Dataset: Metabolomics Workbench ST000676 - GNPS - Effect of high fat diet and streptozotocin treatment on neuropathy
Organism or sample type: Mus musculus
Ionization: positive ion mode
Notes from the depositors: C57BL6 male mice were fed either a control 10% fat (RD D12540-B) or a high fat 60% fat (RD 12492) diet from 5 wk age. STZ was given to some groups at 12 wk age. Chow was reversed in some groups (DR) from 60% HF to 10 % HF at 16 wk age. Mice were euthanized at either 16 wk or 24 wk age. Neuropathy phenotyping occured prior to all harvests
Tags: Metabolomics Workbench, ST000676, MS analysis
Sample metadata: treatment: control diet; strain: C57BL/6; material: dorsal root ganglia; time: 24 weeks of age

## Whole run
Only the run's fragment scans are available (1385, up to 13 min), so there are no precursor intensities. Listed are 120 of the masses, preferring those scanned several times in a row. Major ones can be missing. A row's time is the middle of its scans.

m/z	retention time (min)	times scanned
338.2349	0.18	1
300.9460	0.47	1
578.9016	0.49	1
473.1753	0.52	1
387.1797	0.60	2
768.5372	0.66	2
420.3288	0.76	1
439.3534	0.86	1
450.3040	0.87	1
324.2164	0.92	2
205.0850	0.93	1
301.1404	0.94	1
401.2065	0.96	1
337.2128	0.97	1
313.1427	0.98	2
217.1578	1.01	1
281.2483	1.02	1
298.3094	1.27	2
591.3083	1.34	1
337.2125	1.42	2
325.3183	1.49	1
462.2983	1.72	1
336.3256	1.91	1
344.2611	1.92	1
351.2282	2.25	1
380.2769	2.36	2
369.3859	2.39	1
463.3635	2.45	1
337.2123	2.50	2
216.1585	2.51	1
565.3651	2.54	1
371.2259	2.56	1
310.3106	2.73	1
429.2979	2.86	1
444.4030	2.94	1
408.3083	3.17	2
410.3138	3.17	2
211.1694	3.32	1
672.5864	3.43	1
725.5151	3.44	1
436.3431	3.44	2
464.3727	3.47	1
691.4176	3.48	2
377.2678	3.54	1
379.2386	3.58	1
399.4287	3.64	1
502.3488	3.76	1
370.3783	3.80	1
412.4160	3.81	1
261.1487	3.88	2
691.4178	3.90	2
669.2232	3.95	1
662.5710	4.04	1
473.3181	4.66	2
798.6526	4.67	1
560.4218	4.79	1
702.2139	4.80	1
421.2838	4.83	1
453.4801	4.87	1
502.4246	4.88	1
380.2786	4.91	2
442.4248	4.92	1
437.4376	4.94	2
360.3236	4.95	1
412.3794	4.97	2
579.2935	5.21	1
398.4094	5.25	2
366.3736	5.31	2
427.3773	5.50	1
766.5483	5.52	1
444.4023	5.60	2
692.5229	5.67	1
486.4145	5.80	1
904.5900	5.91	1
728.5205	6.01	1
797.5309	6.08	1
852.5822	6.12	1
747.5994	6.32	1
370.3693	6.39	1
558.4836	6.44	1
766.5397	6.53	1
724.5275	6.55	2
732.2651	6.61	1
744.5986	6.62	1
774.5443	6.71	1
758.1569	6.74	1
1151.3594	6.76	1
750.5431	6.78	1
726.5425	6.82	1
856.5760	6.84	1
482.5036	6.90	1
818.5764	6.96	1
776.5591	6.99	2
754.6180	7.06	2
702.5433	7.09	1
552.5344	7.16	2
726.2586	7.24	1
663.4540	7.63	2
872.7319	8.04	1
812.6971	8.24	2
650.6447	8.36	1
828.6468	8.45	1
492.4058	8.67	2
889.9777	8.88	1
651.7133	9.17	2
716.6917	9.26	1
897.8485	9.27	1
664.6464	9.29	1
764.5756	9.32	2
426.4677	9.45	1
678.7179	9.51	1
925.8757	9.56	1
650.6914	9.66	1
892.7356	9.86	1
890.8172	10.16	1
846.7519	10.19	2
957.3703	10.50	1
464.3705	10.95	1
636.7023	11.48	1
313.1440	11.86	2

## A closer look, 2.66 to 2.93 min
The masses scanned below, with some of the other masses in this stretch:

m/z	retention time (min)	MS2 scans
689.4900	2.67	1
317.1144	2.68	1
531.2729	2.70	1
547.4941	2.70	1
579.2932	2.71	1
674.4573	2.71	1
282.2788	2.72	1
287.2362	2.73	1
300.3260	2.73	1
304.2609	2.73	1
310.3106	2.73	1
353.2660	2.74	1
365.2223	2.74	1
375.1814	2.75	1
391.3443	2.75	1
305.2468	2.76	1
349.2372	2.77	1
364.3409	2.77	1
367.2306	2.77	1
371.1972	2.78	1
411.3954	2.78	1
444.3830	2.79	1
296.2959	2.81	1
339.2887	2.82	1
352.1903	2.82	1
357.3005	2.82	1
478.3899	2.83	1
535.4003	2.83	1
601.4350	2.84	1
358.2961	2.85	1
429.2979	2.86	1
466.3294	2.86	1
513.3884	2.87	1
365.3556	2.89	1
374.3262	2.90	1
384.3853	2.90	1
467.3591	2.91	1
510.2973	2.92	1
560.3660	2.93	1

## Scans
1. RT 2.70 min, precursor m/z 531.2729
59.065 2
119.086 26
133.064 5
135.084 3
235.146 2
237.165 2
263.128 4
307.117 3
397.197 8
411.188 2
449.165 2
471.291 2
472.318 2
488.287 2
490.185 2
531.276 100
Ion formula probably C33H39O6+. Another ion of the same compound would help confirm this. Confidence 0.61.
Peak formulas, by exact mass:
- 119.086 C9H11+
- 133.064 C9H9O+
- 237.165 C18H21+
- 263.128 C15H19O4+
- 307.117 C16H19O6+
- 397.197 C31H25+
- 531.276 precursor

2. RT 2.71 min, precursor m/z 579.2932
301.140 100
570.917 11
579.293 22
Ion formula probably C32H44NaO8+. Confidence 0.69.
Peak formulas, by exact mass:
- 301.140 C16H22NaO4+
- 579.293 precursor

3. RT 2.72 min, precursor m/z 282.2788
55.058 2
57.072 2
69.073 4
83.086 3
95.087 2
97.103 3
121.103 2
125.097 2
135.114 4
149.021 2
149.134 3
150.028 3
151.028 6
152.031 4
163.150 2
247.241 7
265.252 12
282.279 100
The ion is C18H36NO+.

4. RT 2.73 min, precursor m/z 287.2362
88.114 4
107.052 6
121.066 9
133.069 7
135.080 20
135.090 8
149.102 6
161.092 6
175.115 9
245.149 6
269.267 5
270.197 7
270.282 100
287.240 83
Fragments with one fitting formula: 121.066 C8H9O+. No formula scored well. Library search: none.

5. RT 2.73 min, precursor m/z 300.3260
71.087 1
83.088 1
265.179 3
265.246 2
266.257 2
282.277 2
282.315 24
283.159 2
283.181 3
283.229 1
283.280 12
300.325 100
C19H42NO+; most likely C19H41NO as [M+H]+. No structure assigned. Confidence 0.84.
Peak formulas, by exact mass:
- 282.315 C19H40N+ (loss of H2O)
- 300.325 precursor
Candidates for C19H41NO [M+H]+, with the chance of each:
- CCCCCCCCCCCCCCCC(O)CN(C)C (in silico): 0.05
- 1-aminononadecan-2-ol, CCCCCCCCCCCCCCCCCC(O)CN: 0.04
- 18-(methylamino)octadecan-7-ol, CCCCCCC(O)CCCCCCCCCCCNC: 0.04
- something else: 0.87

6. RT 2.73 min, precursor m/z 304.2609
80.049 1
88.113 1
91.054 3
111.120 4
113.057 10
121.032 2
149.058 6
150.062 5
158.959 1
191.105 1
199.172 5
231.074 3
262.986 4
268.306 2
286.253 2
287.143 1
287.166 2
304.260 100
The ion is C18H35NNaO+. Another ion of the same compound would help confirm this.

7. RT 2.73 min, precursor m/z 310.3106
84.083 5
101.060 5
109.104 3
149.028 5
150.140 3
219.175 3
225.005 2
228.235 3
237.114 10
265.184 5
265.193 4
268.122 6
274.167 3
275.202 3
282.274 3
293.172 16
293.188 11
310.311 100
Ion formula probably C20H40NO+.

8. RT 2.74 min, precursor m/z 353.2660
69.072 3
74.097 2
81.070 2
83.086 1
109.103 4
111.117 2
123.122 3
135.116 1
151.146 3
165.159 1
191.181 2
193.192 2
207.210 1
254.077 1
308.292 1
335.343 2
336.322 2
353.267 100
The ion is C19H38NaO4+. Another ion of the same compound would help confirm this.

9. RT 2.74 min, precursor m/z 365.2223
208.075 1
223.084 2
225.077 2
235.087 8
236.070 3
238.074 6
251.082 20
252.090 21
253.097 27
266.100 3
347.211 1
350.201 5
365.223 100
Tentatively 1-(methylamino)-4-(octylamino)anthracene-9,10-dione, CCCCCCCCNc1ccc(NC)c2c1C(=O)c1ccccc1C2=O or a related isomer (C23H28N2O2, [M+H]+). Confidence 0.52.
Peak formulas, by exact mass:
- 208.075 C14H10NO+ (loss of C9H19NO)
- 235.087 C15H11N2O+ (loss of C8H18O)
- 236.070 C15H10NO2+ (loss of C8H19N)
- 251.082 C15H11N2O2+ (loss of C8H18)
- 253.097 C15H13N2O2+ (loss of C8H16)
- 347.211 C23H27N2O+ (loss of H2O)
- 365.223 precursor
Candidates for C23H28N2O2 [M+H]+, with the chance of each:
- 1-(methylamino)-4-(octylamino)anthracene-9,10-dione, CCCCCCCCNc1ccc(NC)c2c1C(=O)c1ccccc1C2=O: 0.35
- 1-(2-ethylhexylamino)-4-(methylamino)anthracene-9,10-dione, CCCCC(CC)CNc1ccc(NC)c2c1C(=O)c1ccccc1C2=O: 0.20
- something else: 0.45

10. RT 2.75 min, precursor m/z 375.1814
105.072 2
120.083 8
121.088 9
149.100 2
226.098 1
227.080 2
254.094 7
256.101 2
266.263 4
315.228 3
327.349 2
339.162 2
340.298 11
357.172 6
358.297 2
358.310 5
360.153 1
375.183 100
Ion formula probably C22H23N4O2+.

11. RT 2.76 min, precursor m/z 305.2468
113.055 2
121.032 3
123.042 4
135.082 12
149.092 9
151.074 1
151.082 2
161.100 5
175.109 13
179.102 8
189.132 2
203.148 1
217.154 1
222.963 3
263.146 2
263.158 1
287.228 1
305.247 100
Ion formula probably C20H33O2+.

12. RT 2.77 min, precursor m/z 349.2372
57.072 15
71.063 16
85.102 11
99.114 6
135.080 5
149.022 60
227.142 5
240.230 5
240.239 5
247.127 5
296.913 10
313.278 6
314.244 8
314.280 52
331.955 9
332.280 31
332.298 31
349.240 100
C21H33O4+; most likely C21H32O4 as [M+H]+. No structure assigned.

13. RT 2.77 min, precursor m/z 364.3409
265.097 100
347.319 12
Ion formula probably C20H46NO4+. This scan alone may not settle the call. Some main peaks are unassigned, so the spectrum may be mixed.

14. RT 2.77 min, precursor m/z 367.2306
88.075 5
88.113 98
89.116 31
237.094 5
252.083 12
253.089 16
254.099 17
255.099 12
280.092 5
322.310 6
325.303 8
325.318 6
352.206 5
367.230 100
Fragments with one fitting formula: 88.113 C5H14N+, 88.075 C4H10NO+. No formula scored well. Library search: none.

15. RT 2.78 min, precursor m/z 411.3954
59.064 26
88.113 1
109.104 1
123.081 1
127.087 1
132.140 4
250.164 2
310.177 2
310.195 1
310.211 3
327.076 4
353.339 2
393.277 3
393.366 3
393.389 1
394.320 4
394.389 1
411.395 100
Fragments with one fitting formula: 132.140 C7H18NO+, 123.081 C8H11O+, 88.113 C5H14N+. No formula scored well. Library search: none.

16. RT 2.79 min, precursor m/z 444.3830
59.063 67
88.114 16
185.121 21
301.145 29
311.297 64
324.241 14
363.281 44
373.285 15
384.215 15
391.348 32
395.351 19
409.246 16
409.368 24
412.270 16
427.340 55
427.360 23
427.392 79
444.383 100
No formula scored well. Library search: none.

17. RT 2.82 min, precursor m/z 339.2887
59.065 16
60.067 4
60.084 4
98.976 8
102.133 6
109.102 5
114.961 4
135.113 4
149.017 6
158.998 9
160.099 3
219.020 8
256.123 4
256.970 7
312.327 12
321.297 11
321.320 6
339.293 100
Fragments with one fitting formula: 109.102 C8H13+. No formula scored well. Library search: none.

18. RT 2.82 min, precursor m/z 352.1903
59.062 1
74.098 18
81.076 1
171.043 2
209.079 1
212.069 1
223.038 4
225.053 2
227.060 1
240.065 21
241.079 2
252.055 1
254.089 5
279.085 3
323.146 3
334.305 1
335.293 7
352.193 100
Ion formula probably C22H26NO3+.

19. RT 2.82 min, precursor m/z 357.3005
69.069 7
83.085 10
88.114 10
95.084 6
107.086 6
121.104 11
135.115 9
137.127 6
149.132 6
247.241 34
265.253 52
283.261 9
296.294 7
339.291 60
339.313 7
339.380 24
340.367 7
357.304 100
Precursor loses H2O to 339.291. Fragments with one fitting formula: 149.132 C11H17+, 107.086 C8H11+, 83.085 C6H11+, 69.069 C5H9+. No formula scored well. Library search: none.

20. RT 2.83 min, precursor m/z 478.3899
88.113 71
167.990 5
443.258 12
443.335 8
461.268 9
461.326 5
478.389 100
The ion is C29H52NO4+. This scan alone may not settle the call. Confidence 0.95.
Peak formulas, by exact mass:
- 88.113 C5H14N+
- 478.389 precursor

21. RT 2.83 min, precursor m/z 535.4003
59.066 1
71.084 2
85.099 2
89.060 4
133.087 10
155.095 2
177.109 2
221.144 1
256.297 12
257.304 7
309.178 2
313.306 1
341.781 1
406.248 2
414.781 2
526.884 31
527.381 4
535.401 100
Fragments with one fitting formula: 89.060 C4H9O2+, 71.084 C5H11+. No formula scored well. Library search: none.

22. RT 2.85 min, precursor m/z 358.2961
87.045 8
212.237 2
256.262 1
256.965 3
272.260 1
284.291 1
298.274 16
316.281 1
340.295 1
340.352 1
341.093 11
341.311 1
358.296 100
The ion is C20H40NO4+. Confidence 0.99.
Peak formulas, by exact mass:
- 87.045 C4H7O2+
- 212.237 C14H30N+ (loss of C6H10O4)
- 256.262 C16H34NO+ (loss of C4H6O3)
- 272.260 C16H34NO2+ (loss of C4H6O2)
- 298.274 C18H36NO2+ (loss of C2H4O2)
- 358.296 precursor

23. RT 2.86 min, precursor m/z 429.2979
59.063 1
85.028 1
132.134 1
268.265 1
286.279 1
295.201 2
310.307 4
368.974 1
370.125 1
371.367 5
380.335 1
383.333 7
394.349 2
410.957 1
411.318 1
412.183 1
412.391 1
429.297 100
The ion is C25H42NaO4+. Another ion of the same compound would help confirm this.

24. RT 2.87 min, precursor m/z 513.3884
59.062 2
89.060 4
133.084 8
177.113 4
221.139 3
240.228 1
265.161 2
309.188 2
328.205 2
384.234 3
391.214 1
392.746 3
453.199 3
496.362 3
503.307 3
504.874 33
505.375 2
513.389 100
Precursor loses NH3 to 496.362. Fragments with one fitting formula: 89.060 C4H9O2+, 59.062 C2H7N2+. No formula scored well. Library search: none.

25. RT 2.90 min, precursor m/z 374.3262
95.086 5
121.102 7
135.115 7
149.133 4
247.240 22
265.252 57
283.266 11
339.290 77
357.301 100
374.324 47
Lipid MG 18:1 (C21H40O4, [M+NH4]+); chains and positions are not fixed. Confidence 0.90.
Peak formulas, by exact mass:
- 95.086 C7H11+
- 121.102 C9H13+
- 149.133 C11H17+
- 247.240 C18H31+
- 265.252 C18H33O+
- 339.290 C21H39O3+ (loss of H2O + NH3)
- 357.301 C21H41O4+ (loss of NH3)
- 374.324 precursor

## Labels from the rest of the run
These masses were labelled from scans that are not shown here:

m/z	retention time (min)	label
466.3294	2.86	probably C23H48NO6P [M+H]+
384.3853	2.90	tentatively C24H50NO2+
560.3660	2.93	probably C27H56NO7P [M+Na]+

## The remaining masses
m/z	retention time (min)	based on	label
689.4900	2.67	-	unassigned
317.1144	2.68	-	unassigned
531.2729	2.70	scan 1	tentatively C33H39O6+
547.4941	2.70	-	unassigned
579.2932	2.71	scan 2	tentatively C32H44NaO8+
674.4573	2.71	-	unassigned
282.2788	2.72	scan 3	probably C18H36NO+
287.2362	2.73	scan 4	unassigned
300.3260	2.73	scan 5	probably C19H41NO [M+H]+
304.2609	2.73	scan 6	probably C18H35NNaO+
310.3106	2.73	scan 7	tentatively C20H40NO+
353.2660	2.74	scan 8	probably C19H38NaO4+
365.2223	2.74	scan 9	tentatively 1-(methylamino)-4-(octylamino)anthracene-9,10-dione or an isomer, C23H28N2O2 [M+H]+, usually a lab contaminant
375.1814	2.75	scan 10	tentatively C22H23N4O2+
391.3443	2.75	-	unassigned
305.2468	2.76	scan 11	tentatively C20H33O2+
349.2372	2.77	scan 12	probably C21H32O4 [M+H]+
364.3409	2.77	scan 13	tentatively C20H46NO4+ (the spectrum may be mixed)
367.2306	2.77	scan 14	unassigned
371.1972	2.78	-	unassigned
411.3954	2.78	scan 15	unassigned
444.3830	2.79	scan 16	unassigned
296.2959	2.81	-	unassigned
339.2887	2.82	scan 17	unassigned
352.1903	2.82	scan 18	tentatively C22H26NO3+
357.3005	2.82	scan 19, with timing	probably [M+H]+ of the molecule that gives 374.3262 (MG 18:1)
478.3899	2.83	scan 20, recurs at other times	probably C29H52NO4+ (perhaps background, or a peak's tail)
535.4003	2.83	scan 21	unassigned
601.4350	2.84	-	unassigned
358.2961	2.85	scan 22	C20H40NO4+
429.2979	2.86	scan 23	probably C25H42NaO4+
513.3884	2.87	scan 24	unassigned
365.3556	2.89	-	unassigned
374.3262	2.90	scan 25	MG 18:1, C21H40O4 [M+NH4]+
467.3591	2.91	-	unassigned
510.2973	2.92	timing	probably [M+2Na-H]+ of the molecule that gives 466.3294 (C23H48NO6P)

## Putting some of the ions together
- At 2.86 min, 2 masses probably come from one molecule, C23H48NO6P: 466.3294 [M+H]+ and 510.2973 [M+2Na-H]+.
- At 2.90 min, 2 masses probably come from one molecule, MG 18:1 (C21H40O4): 374.3262 [M+NH4]+ and 357.3005 [M+H]+.